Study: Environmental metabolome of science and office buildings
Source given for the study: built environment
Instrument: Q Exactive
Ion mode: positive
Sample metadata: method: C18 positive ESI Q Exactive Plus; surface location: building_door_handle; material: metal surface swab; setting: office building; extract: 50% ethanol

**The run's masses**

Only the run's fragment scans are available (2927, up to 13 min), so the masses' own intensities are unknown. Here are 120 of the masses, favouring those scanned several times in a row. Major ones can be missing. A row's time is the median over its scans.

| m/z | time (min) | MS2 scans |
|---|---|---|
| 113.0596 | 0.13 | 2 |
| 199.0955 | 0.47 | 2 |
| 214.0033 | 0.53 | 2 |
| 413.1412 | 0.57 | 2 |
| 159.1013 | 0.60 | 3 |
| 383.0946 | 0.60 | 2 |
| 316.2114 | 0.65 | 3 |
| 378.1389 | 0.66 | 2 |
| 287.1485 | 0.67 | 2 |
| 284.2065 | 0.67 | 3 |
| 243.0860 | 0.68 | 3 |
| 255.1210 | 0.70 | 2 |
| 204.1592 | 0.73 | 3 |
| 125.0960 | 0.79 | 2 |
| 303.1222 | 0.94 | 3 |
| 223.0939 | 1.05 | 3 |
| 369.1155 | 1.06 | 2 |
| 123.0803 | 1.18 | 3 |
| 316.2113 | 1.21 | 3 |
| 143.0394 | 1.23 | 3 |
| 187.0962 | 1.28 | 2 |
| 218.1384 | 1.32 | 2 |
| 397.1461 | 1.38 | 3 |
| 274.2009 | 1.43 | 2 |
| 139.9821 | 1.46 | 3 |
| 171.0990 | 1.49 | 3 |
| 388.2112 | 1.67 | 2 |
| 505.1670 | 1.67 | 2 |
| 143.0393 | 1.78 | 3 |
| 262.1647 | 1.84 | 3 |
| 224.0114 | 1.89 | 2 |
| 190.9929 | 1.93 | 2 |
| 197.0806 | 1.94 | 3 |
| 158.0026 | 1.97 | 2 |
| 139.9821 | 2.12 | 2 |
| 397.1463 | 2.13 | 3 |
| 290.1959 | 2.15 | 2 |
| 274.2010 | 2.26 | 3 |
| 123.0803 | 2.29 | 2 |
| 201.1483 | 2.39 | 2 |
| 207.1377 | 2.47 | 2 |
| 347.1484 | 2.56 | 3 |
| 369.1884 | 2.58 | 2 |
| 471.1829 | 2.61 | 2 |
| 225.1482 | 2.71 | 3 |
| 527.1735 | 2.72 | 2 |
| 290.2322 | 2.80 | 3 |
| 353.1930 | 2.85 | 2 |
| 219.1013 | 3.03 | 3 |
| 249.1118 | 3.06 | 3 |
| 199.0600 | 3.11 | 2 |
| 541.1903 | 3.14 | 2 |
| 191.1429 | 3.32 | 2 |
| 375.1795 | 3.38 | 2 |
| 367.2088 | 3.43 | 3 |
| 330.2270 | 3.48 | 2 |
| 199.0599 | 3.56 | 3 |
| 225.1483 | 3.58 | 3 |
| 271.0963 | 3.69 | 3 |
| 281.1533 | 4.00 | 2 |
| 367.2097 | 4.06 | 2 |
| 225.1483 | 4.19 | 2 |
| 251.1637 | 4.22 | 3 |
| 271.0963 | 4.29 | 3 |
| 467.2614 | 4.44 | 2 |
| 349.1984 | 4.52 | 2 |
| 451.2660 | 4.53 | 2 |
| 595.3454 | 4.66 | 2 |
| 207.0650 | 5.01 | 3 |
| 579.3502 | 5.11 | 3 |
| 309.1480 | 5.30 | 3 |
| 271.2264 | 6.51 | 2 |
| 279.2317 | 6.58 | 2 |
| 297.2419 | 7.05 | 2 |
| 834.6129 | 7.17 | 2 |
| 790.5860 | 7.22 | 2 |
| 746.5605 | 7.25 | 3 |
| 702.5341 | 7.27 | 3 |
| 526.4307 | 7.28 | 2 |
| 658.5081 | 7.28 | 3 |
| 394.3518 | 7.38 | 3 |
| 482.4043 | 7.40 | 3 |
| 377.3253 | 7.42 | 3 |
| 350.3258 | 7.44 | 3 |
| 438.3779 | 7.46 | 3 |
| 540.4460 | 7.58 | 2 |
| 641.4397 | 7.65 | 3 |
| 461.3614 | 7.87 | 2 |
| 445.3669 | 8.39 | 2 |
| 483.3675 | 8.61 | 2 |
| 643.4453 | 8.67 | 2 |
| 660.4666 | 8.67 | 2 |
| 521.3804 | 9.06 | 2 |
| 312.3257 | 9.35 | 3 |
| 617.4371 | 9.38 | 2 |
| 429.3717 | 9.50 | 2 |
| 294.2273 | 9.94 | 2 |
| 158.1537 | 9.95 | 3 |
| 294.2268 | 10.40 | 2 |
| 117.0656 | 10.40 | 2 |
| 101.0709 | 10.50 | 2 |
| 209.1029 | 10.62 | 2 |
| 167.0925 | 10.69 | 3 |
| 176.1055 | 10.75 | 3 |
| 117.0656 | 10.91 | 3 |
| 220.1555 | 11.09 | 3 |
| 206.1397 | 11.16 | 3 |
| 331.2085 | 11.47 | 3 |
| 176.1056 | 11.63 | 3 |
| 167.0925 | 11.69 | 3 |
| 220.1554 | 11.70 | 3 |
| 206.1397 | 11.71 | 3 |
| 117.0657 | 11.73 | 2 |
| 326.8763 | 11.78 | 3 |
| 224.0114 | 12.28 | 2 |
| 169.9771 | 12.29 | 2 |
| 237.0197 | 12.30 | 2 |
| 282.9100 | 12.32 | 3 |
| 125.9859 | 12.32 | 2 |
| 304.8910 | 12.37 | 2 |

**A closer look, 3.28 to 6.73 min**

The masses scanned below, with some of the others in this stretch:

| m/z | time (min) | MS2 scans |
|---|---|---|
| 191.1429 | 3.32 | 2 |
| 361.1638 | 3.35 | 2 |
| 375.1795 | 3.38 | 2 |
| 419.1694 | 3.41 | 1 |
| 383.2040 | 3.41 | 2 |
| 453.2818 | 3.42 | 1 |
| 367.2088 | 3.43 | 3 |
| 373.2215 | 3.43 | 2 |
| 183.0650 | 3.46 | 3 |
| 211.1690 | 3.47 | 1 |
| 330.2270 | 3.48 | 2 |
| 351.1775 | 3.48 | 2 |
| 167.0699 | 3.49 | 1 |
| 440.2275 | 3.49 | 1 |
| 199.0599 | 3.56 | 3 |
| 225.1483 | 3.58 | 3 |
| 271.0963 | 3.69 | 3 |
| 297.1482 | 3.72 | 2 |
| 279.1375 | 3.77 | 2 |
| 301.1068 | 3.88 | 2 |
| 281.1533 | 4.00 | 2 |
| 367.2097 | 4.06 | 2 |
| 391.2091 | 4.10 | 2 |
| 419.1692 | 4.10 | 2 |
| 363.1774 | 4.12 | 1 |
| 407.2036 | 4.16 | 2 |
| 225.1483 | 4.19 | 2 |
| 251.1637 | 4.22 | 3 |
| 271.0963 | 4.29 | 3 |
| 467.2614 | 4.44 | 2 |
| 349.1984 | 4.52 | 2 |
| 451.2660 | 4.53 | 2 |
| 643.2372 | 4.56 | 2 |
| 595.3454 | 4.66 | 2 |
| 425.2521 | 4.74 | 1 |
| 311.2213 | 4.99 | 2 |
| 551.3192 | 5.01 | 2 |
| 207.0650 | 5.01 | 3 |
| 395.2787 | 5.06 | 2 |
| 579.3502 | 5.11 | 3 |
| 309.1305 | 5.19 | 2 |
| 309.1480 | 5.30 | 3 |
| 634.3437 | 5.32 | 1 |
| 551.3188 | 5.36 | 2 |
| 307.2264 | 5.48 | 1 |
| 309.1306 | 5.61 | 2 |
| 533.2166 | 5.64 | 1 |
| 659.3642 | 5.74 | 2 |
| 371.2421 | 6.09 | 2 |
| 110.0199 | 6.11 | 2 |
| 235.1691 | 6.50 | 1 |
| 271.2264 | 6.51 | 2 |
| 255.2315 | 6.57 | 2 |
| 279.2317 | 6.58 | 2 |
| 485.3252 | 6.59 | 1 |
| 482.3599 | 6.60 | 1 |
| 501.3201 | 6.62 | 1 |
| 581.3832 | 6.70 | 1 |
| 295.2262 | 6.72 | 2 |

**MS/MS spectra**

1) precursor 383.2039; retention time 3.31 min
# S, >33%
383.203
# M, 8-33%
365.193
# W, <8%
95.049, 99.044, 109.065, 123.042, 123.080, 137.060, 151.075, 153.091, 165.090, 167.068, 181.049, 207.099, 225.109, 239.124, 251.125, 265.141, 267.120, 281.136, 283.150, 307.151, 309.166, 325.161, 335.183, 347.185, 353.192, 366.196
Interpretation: Likely formula C18H32O7 ([M+Na]+, ion C18H32NaO7+).
Assigned peaks:
m/z 383.203 C18H32NaO7+ (precursor)
m/z 365.193 C18H30NaO6+
m/z 353.192 C17H30NaO6+
m/z 335.183 C17H28NaO5+
m/z 325.161 C15H26NaO6+
m/z 309.166 C15H26NaO5+
m/z 307.151 C15H24NaO5+
m/z 283.150 C13H24NaO5+
m/z 281.136 C13H22NaO5+
m/z 267.120 C12H20NaO5+
m/z 265.141 C13H22NaO4+
m/z 251.125 C12H20NaO4+
m/z 239.124 C11H20NaO4+
m/z 225.109 C10H18NaO4+
m/z 207.099 C10H16NaO3+
m/z 181.049 C9H9O4+
m/z 167.068 C7H12NaO3+
m/z 165.090 C10H13O2+
m/z 153.091 C9H13O2+
m/z 151.075 C9H11O2+
m/z 137.060 C8H9O2+
m/z 123.080 C8H11O+
m/z 123.042 C5H8NaO2+
m/z 109.065 C7H9O+
m/z 99.044 C5H7O2+
m/z 95.049 C6H7O+

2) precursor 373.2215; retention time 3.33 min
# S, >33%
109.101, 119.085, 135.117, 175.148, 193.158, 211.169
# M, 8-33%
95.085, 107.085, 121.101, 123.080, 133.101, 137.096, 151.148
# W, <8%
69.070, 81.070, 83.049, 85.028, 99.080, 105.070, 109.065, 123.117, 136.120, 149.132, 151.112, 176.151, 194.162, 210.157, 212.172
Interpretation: Likely formula C19H32O7 ([M+H]+, ion C19H33O7+). Likely class: Fatty Acyls.
Chance of each structure for C19H32O7 [M+H]+:
CC1=CC(=O)CC(C)(C)C1CCC(C)OC1OC(CO)C(O)C(O)C1O (0.12)
not listed (0.88)
Assigned peaks:
m/z 211.169 C13H23O2+
m/z 193.158 C13H21O+
m/z 175.148 C13H19+
m/z 151.148 C11H19+
m/z 151.112 C10H15O+
m/z 149.132 C11H17+
m/z 137.096 C9H13O+
m/z 135.117 C10H15+
m/z 133.101 C10H13+
m/z 123.117 C9H15+
m/z 123.080 C8H11O+
m/z 119.085 C9H11+
m/z 109.101 C8H13+
m/z 109.065 C7H9O+
m/z 107.085 C8H11+
m/z 95.085 C7H11+
m/z 85.028 C4H5O2+
m/z 83.049 C5H7O+
m/z 81.070 C6H9+
m/z 69.070 C5H9+

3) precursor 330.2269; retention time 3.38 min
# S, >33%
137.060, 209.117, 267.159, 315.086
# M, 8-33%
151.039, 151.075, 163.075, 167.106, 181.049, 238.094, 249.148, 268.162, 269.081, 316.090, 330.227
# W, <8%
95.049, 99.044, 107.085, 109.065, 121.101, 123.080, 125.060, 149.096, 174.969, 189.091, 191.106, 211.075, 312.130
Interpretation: Likely formula C17H28O5 ([M+NH4]+, ion C17H32NO5+).
Chance of each structure for C17H28O5 [M+NH4]+:
Arteether, CCOC1OC2OC3(C)CCC4C(C)CCC(C1C)C24OO3 (0.23)
not listed (0.77)
Assigned peaks:
m/z 330.227 C17H32NO5+ (precursor)
m/z 267.159 C15H23O4+
m/z 249.148 C15H21O3+
m/z 181.049 C9H9O4+
m/z 167.106 C10H15O2+
m/z 163.075 C10H11O2+
m/z 151.075 C9H11O2+
m/z 151.039 C8H7O3+
m/z 149.096 C10H13O+
m/z 137.060 C8H9O2+
m/z 125.060 C7H9O2+
m/z 123.080 C8H11O+
m/z 109.065 C7H9O+
m/z 107.085 C8H11+
m/z 99.044 C5H7O2+
m/z 95.049 C6H7O+

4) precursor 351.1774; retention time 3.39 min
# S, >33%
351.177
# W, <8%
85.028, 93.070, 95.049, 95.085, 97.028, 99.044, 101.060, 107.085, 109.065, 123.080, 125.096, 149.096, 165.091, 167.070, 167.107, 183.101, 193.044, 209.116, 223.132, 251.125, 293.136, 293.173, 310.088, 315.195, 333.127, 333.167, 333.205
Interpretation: Ion formula probably C17H28NaO6+.
Assigned peaks:
m/z 351.177 C17H28NaO6+ (precursor)
m/z 333.167 C17H26NaO5+
m/z 293.173 C15H26NaO4+
m/z 293.136 C14H22NaO5+
m/z 251.125 C12H20NaO4+
m/z 223.132 C13H19O3+
m/z 209.116 C12H17O3+
m/z 183.101 C10H15O3+
m/z 167.107 C10H15O2+
m/z 167.070 C9H11O3+
m/z 165.091 C10H13O2+
m/z 149.096 C10H13O+
m/z 123.080 C8H11O+
m/z 109.065 C7H9O+
m/z 107.085 C8H11+
m/z 101.060 C5H9O2+
m/z 99.044 C5H7O2+
m/z 97.028 C5H5O2+
m/z 95.085 C7H11+
m/z 95.049 C6H7O+
m/z 93.070 C7H9+
m/z 85.028 C4H5O2+

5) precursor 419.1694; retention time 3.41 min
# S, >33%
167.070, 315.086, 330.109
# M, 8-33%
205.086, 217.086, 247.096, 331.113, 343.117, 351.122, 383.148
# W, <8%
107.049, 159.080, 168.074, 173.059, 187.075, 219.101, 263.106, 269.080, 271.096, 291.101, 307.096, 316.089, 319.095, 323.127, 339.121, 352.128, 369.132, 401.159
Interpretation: Likely syringaresinol, COc1cc(C2OCC3C(c4cc(OC)c(O)c(OC)c4)OCC23)cc(OC)c1O or a close isomer (C22H26O8, [M+H]+).
Chance of each structure for C22H26O8 [M+H]+:
syringaresinol, COc1cc(C2OCC3C(c4cc(OC)c(O)c(OC)c4)OCC23)cc(OC)c1O (0.43)
not listed (0.57)
Assigned peaks:
m/z 401.159 C22H25O7+
m/z 383.148 C22H23O6+
m/z 369.132 C21H21O6+
m/z 351.122 C21H19O5+
m/z 343.117 C19H19O6+
m/z 330.109 C18H18O6+•
m/z 323.127 C20H19O4+
m/z 315.086 C17H15O6+
m/z 291.101 C19H15O3+
m/z 247.096 C14H15O4+
m/z 217.086 C13H13O3+
m/z 205.086 C12H13O3+
m/z 187.075 C12H11O2+
m/z 173.059 C11H9O2+
m/z 167.070 C9H11O3+
m/z 159.080 C11H11O+
m/z 107.049 C7H7O+

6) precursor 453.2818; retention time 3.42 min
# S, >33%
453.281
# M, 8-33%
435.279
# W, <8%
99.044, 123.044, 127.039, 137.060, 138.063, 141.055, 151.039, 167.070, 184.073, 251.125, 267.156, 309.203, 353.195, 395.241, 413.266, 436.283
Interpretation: Likely formula C23H42O7 ([M+Na]+, ion C23H42NaO7+).

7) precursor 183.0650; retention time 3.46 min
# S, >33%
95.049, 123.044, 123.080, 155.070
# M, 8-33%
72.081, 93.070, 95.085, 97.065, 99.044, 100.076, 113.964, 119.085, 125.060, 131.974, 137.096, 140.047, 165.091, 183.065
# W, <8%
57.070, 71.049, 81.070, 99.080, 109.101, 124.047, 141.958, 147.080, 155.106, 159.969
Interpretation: Tentatively Syringaldehyde, COc1cc(C=O)cc(OC)c1O or a related isomer (C9H10O4, [M+H]+). Likely class: Phenols.
Chance of each structure for C9H10O4 [M+H]+:
Syringaldehyde, COc1cc(C=O)cc(OC)c1O (0.19)
not listed (0.81)
Assigned peaks:
m/z 183.065 C9H11O4+ (precursor)
m/z 155.070 C8H11O3+
m/z 140.047 C7H8O3+•
m/z 125.060 C7H9O2+
m/z 123.044 C7H7O2+
m/z 99.080 C6H11O+
m/z 99.044 C5H7O2+
m/z 97.065 C6H9O+
m/z 95.085 C7H11+
m/z 95.049 C6H7O+
m/z 93.070 C7H9+
m/z 81.070 C6H9+
m/z 71.049 C4H7O+

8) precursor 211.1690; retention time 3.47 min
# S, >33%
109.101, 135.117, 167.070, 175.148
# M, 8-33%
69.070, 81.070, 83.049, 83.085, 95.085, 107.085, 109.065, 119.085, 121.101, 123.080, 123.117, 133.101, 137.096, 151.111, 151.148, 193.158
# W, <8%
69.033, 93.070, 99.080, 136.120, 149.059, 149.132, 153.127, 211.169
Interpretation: Likely formula C13H22O2 ([M+H]+, ion C13H23O2+).
Assigned peaks:
m/z 211.169 C13H23O2+ (precursor)
m/z 193.158 C13H21O+
m/z 175.148 C13H19+
m/z 153.127 C10H17O+
m/z 151.148 C11H19+
m/z 151.111 C10H15O+
m/z 149.132 C11H17+
m/z 137.096 C9H13O+
m/z 135.117 C10H15+
m/z 133.101 C10H13+
m/z 123.117 C9H15+
m/z 123.080 C8H11O+
m/z 109.101 C8H13+
m/z 109.065 C7H9O+
m/z 107.085 C8H11+
m/z 99.080 C6H11O+
m/z 95.085 C7H11+
m/z 93.070 C7H9+
m/z 83.085 C6H11+
m/z 83.049 C5H7O+
m/z 81.070 C6H9+
m/z 69.070 C5H9+
m/z 69.033 C4H5O+

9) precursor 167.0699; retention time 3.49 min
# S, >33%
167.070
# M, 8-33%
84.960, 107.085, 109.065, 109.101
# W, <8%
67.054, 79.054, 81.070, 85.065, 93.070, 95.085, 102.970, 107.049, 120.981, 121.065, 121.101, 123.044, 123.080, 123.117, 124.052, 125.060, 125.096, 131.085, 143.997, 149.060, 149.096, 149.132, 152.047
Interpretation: Composition C9H11O3+; not identified further. Possibly formed in the source.
Assigned peaks:
m/z 167.070 C9H11O3+ (precursor)
m/z 152.047 C8H8O3+•
m/z 149.060 C9H9O2+
m/z 125.060 C7H9O2+
m/z 124.052 C7H8O2+•
m/z 123.080 C8H11O+
m/z 123.044 C7H7O2+
m/z 121.065 C8H9O+
m/z 109.065 C7H9O+
m/z 107.049 C7H7O+
m/z 95.085 C7H11+
m/z 93.070 C7H9+
m/z 85.065 C5H9O+
m/z 81.070 C6H9+
m/z 79.054 C6H7+
m/z 67.054 C5H7+

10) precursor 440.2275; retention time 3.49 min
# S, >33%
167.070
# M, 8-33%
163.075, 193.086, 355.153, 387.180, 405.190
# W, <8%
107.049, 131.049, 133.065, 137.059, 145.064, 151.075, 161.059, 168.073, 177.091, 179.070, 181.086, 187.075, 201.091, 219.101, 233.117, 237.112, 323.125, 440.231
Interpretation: Tentatively 5,5'-Dimethoxysecoisolariciresinol, COc1cc(CC(CO)C(CO)Cc2cc(OC)c(O)c(OC)c2)cc(OC)c1O (C22H30O8, [M+NH4]+). Likely class: Dibenzylbutane lignans.
Chance of each structure for C22H30O8 [M+NH4]+:
5,5'-Dimethoxysecoisolariciresinol, COc1cc(CC(CO)C(CO)Cc2cc(OC)c(O)c(OC)c2)cc(OC)c1O (0.53)
not listed (0.47)
Assigned peaks:
m/z 440.231 C22H34NO8+ (precursor)
m/z 405.190 C22H29O7+
m/z 387.180 C22H27O6+
m/z 355.153 C21H23O5+
m/z 233.117 C14H17O3+
m/z 193.086 C11H13O3+
m/z 181.086 C10H13O3+
m/z 179.070 C10H11O3+
m/z 167.070 C9H11O3+
m/z 163.075 C10H11O2+
m/z 161.059 C10H9O2+
m/z 151.075 C9H11O2+

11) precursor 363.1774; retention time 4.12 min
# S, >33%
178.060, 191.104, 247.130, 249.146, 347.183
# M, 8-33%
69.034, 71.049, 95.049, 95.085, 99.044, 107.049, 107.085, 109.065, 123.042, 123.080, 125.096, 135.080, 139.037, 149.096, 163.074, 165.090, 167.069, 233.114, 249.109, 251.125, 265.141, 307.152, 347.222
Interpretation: Composition C18H28NaO6+; not identified further. This ion alone may not settle the call.
Assigned peaks:
m/z 307.152 C15H24NaO5+
m/z 265.141 C13H22NaO4+
m/z 251.125 C12H20NaO4+
m/z 249.146 C13H22NaO3+
m/z 249.109 C12H18NaO4+
m/z 247.130 C13H20NaO3+
m/z 233.114 C12H18NaO3+
m/z 191.104 C10H16NaO2+
m/z 167.069 C9H11O3+
m/z 165.090 C10H13O2+
m/z 163.074 C8H12NaO2+
m/z 149.096 C10H13O+
m/z 139.037 C5H8NaO3+
m/z 135.080 C9H11O+
m/z 123.080 C8H11O+
m/z 123.042 C5H8NaO2+
m/z 109.065 C7H9O+
m/z 107.085 C8H11+
m/z 107.049 C7H7O+
m/z 99.044 C5H7O2+
m/z 95.085 C7H11+
m/z 95.049 C6H7O+
m/z 71.049 C4H7O+
m/z 69.034 C4H5O+

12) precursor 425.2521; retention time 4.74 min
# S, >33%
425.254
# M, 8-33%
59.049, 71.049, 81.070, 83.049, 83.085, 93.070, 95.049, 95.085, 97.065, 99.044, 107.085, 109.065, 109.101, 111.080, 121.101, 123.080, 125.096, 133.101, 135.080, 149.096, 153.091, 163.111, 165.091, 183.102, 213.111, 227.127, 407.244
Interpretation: Ion formula probably C23H37O7+. This ion alone may not settle the call.
Assigned peaks:
m/z 425.254 C23H37O7+ (precursor)
m/z 227.127 C12H19O4+
m/z 213.111 C11H17O4+
m/z 183.102 C10H15O3+
m/z 165.091 C10H13O2+
m/z 163.111 C11H15O+
m/z 153.091 C9H13O2+
m/z 149.096 C10H13O+
m/z 135.080 C9H11O+
m/z 133.101 C10H13+
m/z 123.080 C8H11O+
m/z 111.080 C7H11O+
m/z 109.101 C8H13+
m/z 109.065 C7H9O+
m/z 107.085 C8H11+
m/z 99.044 C5H7O2+
m/z 97.065 C6H9O+
m/z 95.085 C7H11+
m/z 95.049 C6H7O+
m/z 93.070 C7H9+
m/z 83.085 C6H11+
m/z 83.049 C5H7O+
m/z 81.070 C6H9+
m/z 71.049 C4H7O+
m/z 59.049 C3H7O+

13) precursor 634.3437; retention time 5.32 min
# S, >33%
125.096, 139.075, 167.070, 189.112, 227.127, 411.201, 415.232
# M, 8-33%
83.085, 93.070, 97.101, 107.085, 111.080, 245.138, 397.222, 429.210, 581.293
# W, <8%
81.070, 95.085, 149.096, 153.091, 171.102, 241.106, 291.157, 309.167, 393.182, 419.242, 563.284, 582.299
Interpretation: Ion formula probably C30H52NO13+.
Assigned peaks:
m/z 581.293 C30H45O11+
m/z 563.284 C30H43O10+
m/z 429.210 C21H33O9+
m/z 415.232 C21H35O8+
m/z 411.201 C21H31O8+
m/z 397.222 C21H33O7+
m/z 245.138 C12H21O5+
m/z 227.127 C12H19O4+
m/z 189.112 C9H17O4+
m/z 171.102 C9H15O3+
m/z 167.070 C9H11O3+
m/z 153.091 C9H13O2+
m/z 149.096 C10H13O+
m/z 139.075 C8H11O2+
m/z 111.080 C7H11O+
m/z 107.085 C8H11+
m/z 97.101 C7H13+
m/z 95.085 C7H11+
m/z 93.070 C7H9+
m/z 83.085 C6H11+
m/z 81.070 C6H9+

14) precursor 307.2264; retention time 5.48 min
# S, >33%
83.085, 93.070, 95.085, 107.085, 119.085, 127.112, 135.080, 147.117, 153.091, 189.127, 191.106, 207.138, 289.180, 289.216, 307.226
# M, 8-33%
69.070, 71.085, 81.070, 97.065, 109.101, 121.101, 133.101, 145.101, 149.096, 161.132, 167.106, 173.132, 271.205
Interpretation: Composition C19H31O3+; not identified further.
Assigned peaks:
m/z 307.226 C19H31O3+ (precursor)
m/z 289.216 C19H29O2+
m/z 271.205 C19H27O+
m/z 207.138 C13H19O2+
m/z 191.106 C12H15O2+
m/z 189.127 C13H17O+
m/z 173.132 C13H17+
m/z 167.106 C10H15O2+
m/z 161.132 C12H17+
m/z 153.091 C9H13O2+
m/z 149.096 C10H13O+
m/z 147.117 C11H15+
m/z 145.101 C11H13+
m/z 135.080 C9H11O+
m/z 133.101 C10H13+
m/z 127.112 C8H15O+
m/z 119.085 C9H11+
m/z 109.101 C8H13+
m/z 107.085 C8H11+
m/z 97.065 C6H9O+
m/z 95.085 C7H11+
m/z 93.070 C7H9+
m/z 83.085 C6H11+
m/z 81.070 C6H9+
m/z 71.085 C5H11+
m/z 69.070 C5H9+

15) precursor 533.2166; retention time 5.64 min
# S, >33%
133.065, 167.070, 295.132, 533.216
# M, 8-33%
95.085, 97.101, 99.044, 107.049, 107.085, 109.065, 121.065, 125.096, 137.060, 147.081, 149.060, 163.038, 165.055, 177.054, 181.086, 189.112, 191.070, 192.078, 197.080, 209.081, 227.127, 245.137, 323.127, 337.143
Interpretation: Precursor ion composition C31H33O8+; no structure assigned.
Assigned peaks:
m/z 533.216 C31H33O8+ (precursor)
m/z 337.143 C21H21O4+
m/z 323.127 C20H19O4+
m/z 295.132 C19H19O3+
m/z 245.137 C12H21O5+
m/z 227.127 C12H19O4+
m/z 209.081 C11H13O4+
m/z 197.080 C10H13O4+
m/z 192.078 C11H12O3+•
m/z 191.070 C11H11O3+
m/z 189.112 C9H17O4+
m/z 181.086 C10H13O3+
m/z 177.054 C10H9O3+
m/z 167.070 C9H11O3+
m/z 165.055 C9H9O3+
m/z 163.038 C9H7O3+
m/z 149.060 C9H9O2+
m/z 147.081 C10H11O+
m/z 137.060 C8H9O2+
m/z 133.065 C9H9O+
m/z 121.065 C8H9O+
m/z 109.065 C7H9O+
m/z 107.085 C8H11+
m/z 107.049 C7H7O+
m/z 99.044 C5H7O2+
m/z 97.101 C7H13+
m/z 95.085 C7H11+

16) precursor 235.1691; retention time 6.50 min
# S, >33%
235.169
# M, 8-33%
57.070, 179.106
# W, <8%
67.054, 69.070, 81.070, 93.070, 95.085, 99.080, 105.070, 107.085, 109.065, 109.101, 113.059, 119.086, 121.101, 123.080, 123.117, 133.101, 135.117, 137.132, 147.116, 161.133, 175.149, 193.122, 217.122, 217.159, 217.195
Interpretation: Likely formula C15H22O2 ([M+H]+, ion C15H23O2+).
Chance of each structure for C15H22O2 [M+H]+:
3,5-Ditert-butyl-4-hydroxybenzaldehyde, CC(C)(C)c1cc(C=O)cc(C(C)(C)C)c1O (0.12)
3,5-Di-tert-butylsalicylaldehyde, CC(C)(C)c1cc(C=O)c(O)c(C(C)(C)C)c1 (0.12)
3,5-Di-tert-butylbenzoic acid, CC(C)(C)c1cc(C(=O)O)cc(C(C)(C)C)c1 (0.04)
not listed (0.72)
Assigned peaks:
m/z 235.169 C15H23O2+ (precursor)
m/z 217.159 C15H21O+
m/z 193.122 C12H17O2+
m/z 179.106 C11H15O2+
m/z 175.149 C13H19+
m/z 161.133 C12H17+
m/z 147.116 C11H15+
m/z 137.132 C10H17+
m/z 135.117 C10H15+
m/z 133.101 C10H13+
m/z 123.117 C9H15+
m/z 123.080 C8H11O+
m/z 119.086 C9H11+
m/z 113.059 C6H9O2+
m/z 109.101 C8H13+
m/z 109.065 C7H9O+
m/z 107.085 C8H11+
m/z 105.070 C8H9+
m/z 99.080 C6H11O+
m/z 95.085 C7H11+
m/z 93.070 C7H9+
m/z 81.070 C6H9+
m/z 69.070 C5H9+
m/z 67.054 C5H7+
m/z 57.070 C4H9+

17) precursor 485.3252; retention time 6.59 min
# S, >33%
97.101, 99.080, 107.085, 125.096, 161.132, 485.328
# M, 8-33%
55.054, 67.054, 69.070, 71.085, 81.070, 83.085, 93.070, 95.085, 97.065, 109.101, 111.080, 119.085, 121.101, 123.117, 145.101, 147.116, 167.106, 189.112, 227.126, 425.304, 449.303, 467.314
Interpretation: Composition C30H45O5+; not identified further.
Assigned peaks:
m/z 485.328 C30H45O5+ (precursor)
m/z 467.314 C30H43O4+
m/z 449.303 C30H41O3+
m/z 425.304 C28H41O3+
m/z 189.112 C9H17O4+
m/z 167.106 C10H15O2+
m/z 161.132 C12H17+
m/z 147.116 C11H15+
m/z 145.101 C11H13+
m/z 123.117 C9H15+
m/z 119.085 C9H11+
m/z 111.080 C7H11O+
m/z 109.101 C8H13+
m/z 107.085 C8H11+
m/z 99.080 C6H11O+
m/z 97.101 C7H13+
m/z 97.065 C6H9O+
m/z 95.085 C7H11+
m/z 93.070 C7H9+
m/z 83.085 C6H11+
m/z 81.070 C6H9+
m/z 71.085 C5H11+
m/z 69.070 C5H9+
m/z 67.054 C5H7+
m/z 55.054 C4H7+

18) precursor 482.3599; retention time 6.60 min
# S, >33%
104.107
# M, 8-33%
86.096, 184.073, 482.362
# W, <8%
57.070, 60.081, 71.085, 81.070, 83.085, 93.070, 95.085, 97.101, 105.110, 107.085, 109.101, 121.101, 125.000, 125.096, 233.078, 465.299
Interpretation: [M+H]+ of C24H52NO6P. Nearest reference: LPC O-16:0; the fit is partial. The spectrum gives chain length, not branching or attachment site. Compound class: ether lysophosphatidylcholine.
Assigned peaks:
m/z 482.362 C24H53NO6P+ (precursor)
m/z 184.073 C5H15NO4P+
m/z 125.000 C2H6O4P+
m/z 104.107 C5H14NO+
m/z 86.096 C5H12N+
m/z 71.085 C5H11+
m/z 60.081 C3H10N+
m/z 57.070 C4H9+

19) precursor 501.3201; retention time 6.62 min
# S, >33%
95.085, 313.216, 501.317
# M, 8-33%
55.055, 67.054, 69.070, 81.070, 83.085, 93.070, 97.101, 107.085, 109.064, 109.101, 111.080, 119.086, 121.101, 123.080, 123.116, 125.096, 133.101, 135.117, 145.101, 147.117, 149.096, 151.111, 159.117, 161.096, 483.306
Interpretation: Composition C30H45O6+; not identified further.
Assigned peaks:
m/z 501.317 C30H45O6+ (precursor)
m/z 313.216 C21H29O2+
m/z 161.096 C11H13O+
m/z 159.117 C12H15+
m/z 151.111 C10H15O+
m/z 149.096 C10H13O+
m/z 147.117 C11H15+
m/z 145.101 C11H13+
m/z 135.117 C10H15+
m/z 133.101 C10H13+
m/z 123.116 C9H15+
m/z 123.080 C8H11O+
m/z 119.086 C9H11+
m/z 111.080 C7H11O+
m/z 109.101 C8H13+
m/z 109.064 C7H9O+
m/z 107.085 C8H11+
m/z 97.101 C7H13+
m/z 95.085 C7H11+
m/z 93.070 C7H9+
m/z 83.085 C6H11+
m/z 81.070 C6H9+
m/z 69.070 C5H9+
m/z 67.054 C5H7+
m/z 55.055 C4H7+

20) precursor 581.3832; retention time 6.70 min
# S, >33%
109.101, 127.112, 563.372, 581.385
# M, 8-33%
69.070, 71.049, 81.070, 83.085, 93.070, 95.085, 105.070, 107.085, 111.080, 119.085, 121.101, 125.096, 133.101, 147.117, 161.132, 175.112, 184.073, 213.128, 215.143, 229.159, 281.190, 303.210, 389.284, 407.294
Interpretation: Precursor ion composition C36H53O6+; no structure assigned.
Assigned peaks:
m/z 581.385 C36H53O6+ (precursor)
m/z 563.372 C36H51O5+
m/z 407.294 C28H39O2+
m/z 389.284 C28H37O+
m/z 303.210 C23H27+
m/z 281.190 C20H25O+
m/z 229.159 C16H21O+
m/z 215.143 C15H19O+
m/z 213.128 C15H17O+
m/z 175.112 C12H15O+
m/z 161.132 C12H17+
m/z 147.117 C11H15+
m/z 133.101 C10H13+
m/z 127.112 C8H15O+
m/z 119.085 C9H11+
m/z 111.080 C7H11O+
m/z 109.101 C8H13+
m/z 107.085 C8H11+
m/z 105.070 C8H9+
m/z 95.085 C7H11+
m/z 93.070 C7H9+
m/z 83.085 C6H11+
m/z 81.070 C6H9+
m/z 71.049 C4H7O+
m/z 69.070 C5H9+

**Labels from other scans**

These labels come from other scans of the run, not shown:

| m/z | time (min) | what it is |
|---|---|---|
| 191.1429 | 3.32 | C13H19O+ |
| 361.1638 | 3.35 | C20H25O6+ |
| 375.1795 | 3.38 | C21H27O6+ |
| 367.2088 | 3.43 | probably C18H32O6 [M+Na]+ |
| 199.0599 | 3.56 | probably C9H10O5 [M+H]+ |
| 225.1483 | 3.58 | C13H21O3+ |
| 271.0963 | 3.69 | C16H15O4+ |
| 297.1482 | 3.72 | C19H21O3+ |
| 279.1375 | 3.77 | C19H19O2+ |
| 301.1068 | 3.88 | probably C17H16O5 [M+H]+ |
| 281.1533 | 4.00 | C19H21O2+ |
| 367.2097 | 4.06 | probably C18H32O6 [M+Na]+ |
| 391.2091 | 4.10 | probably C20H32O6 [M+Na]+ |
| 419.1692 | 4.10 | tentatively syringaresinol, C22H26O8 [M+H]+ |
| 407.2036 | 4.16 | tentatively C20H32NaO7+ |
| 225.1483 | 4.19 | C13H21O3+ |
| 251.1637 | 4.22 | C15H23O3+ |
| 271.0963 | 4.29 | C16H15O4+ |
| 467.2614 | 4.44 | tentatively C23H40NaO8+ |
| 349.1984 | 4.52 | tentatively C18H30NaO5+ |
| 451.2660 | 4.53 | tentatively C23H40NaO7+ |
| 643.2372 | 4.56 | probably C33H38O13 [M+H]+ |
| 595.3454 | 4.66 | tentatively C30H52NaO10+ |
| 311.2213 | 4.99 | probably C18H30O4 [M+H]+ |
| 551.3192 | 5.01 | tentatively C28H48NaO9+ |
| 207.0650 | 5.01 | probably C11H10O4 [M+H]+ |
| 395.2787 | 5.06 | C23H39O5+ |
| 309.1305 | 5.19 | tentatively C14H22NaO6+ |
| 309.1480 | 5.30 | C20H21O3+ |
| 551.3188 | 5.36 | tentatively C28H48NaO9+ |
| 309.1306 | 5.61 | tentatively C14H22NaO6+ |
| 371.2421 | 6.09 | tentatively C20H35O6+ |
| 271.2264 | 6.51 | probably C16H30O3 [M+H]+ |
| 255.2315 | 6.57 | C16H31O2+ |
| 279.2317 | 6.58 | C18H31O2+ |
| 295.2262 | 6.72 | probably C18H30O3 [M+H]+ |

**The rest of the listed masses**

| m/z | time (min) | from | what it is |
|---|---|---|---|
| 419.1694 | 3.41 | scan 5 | likely syringaresinol or an isomer, C22H26O8 [M+H]+ |
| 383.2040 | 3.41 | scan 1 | probably C18H32O7 [M+Na]+ |
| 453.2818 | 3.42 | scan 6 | probably C23H42O7 [M+Na]+ |
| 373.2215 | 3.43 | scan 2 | probably C19H32O7 [M+H]+ |
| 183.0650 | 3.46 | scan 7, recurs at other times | tentatively Syringaldehyde or an isomer, C9H10O4 [M+H]+ (perhaps background, or a peak's tail) |
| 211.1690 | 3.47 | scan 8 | probably C13H22O2 [M+H]+ |
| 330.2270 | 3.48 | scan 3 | probably C17H28O5 [M+NH4]+ |
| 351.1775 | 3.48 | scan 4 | tentatively C17H28NaO6+ |
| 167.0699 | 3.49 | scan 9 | C9H11O3+ |
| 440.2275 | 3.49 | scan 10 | tentatively 5,5'-Dimethoxysecoisolariciresinol, C22H30O8 [M+NH4]+ |
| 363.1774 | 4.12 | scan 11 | probably C18H28NaO6+ |
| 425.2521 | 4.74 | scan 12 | tentatively C23H37O7+ |
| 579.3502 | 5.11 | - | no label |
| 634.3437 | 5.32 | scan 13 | tentatively C30H52NO13+ |
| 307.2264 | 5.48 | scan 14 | C19H31O3+ |
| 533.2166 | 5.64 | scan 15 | C31H33O8+ |
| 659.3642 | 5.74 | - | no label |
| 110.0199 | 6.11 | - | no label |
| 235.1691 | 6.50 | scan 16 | probably C15H22O2 [M+H]+ |
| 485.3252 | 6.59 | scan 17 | C30H45O5+ |
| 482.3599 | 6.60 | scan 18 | tentatively LPC O-16:0 or an isomer, C24H52NO6P [M+H]+ |
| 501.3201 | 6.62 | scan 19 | C30H45O6+ |
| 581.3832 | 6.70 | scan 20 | C36H53O6+ |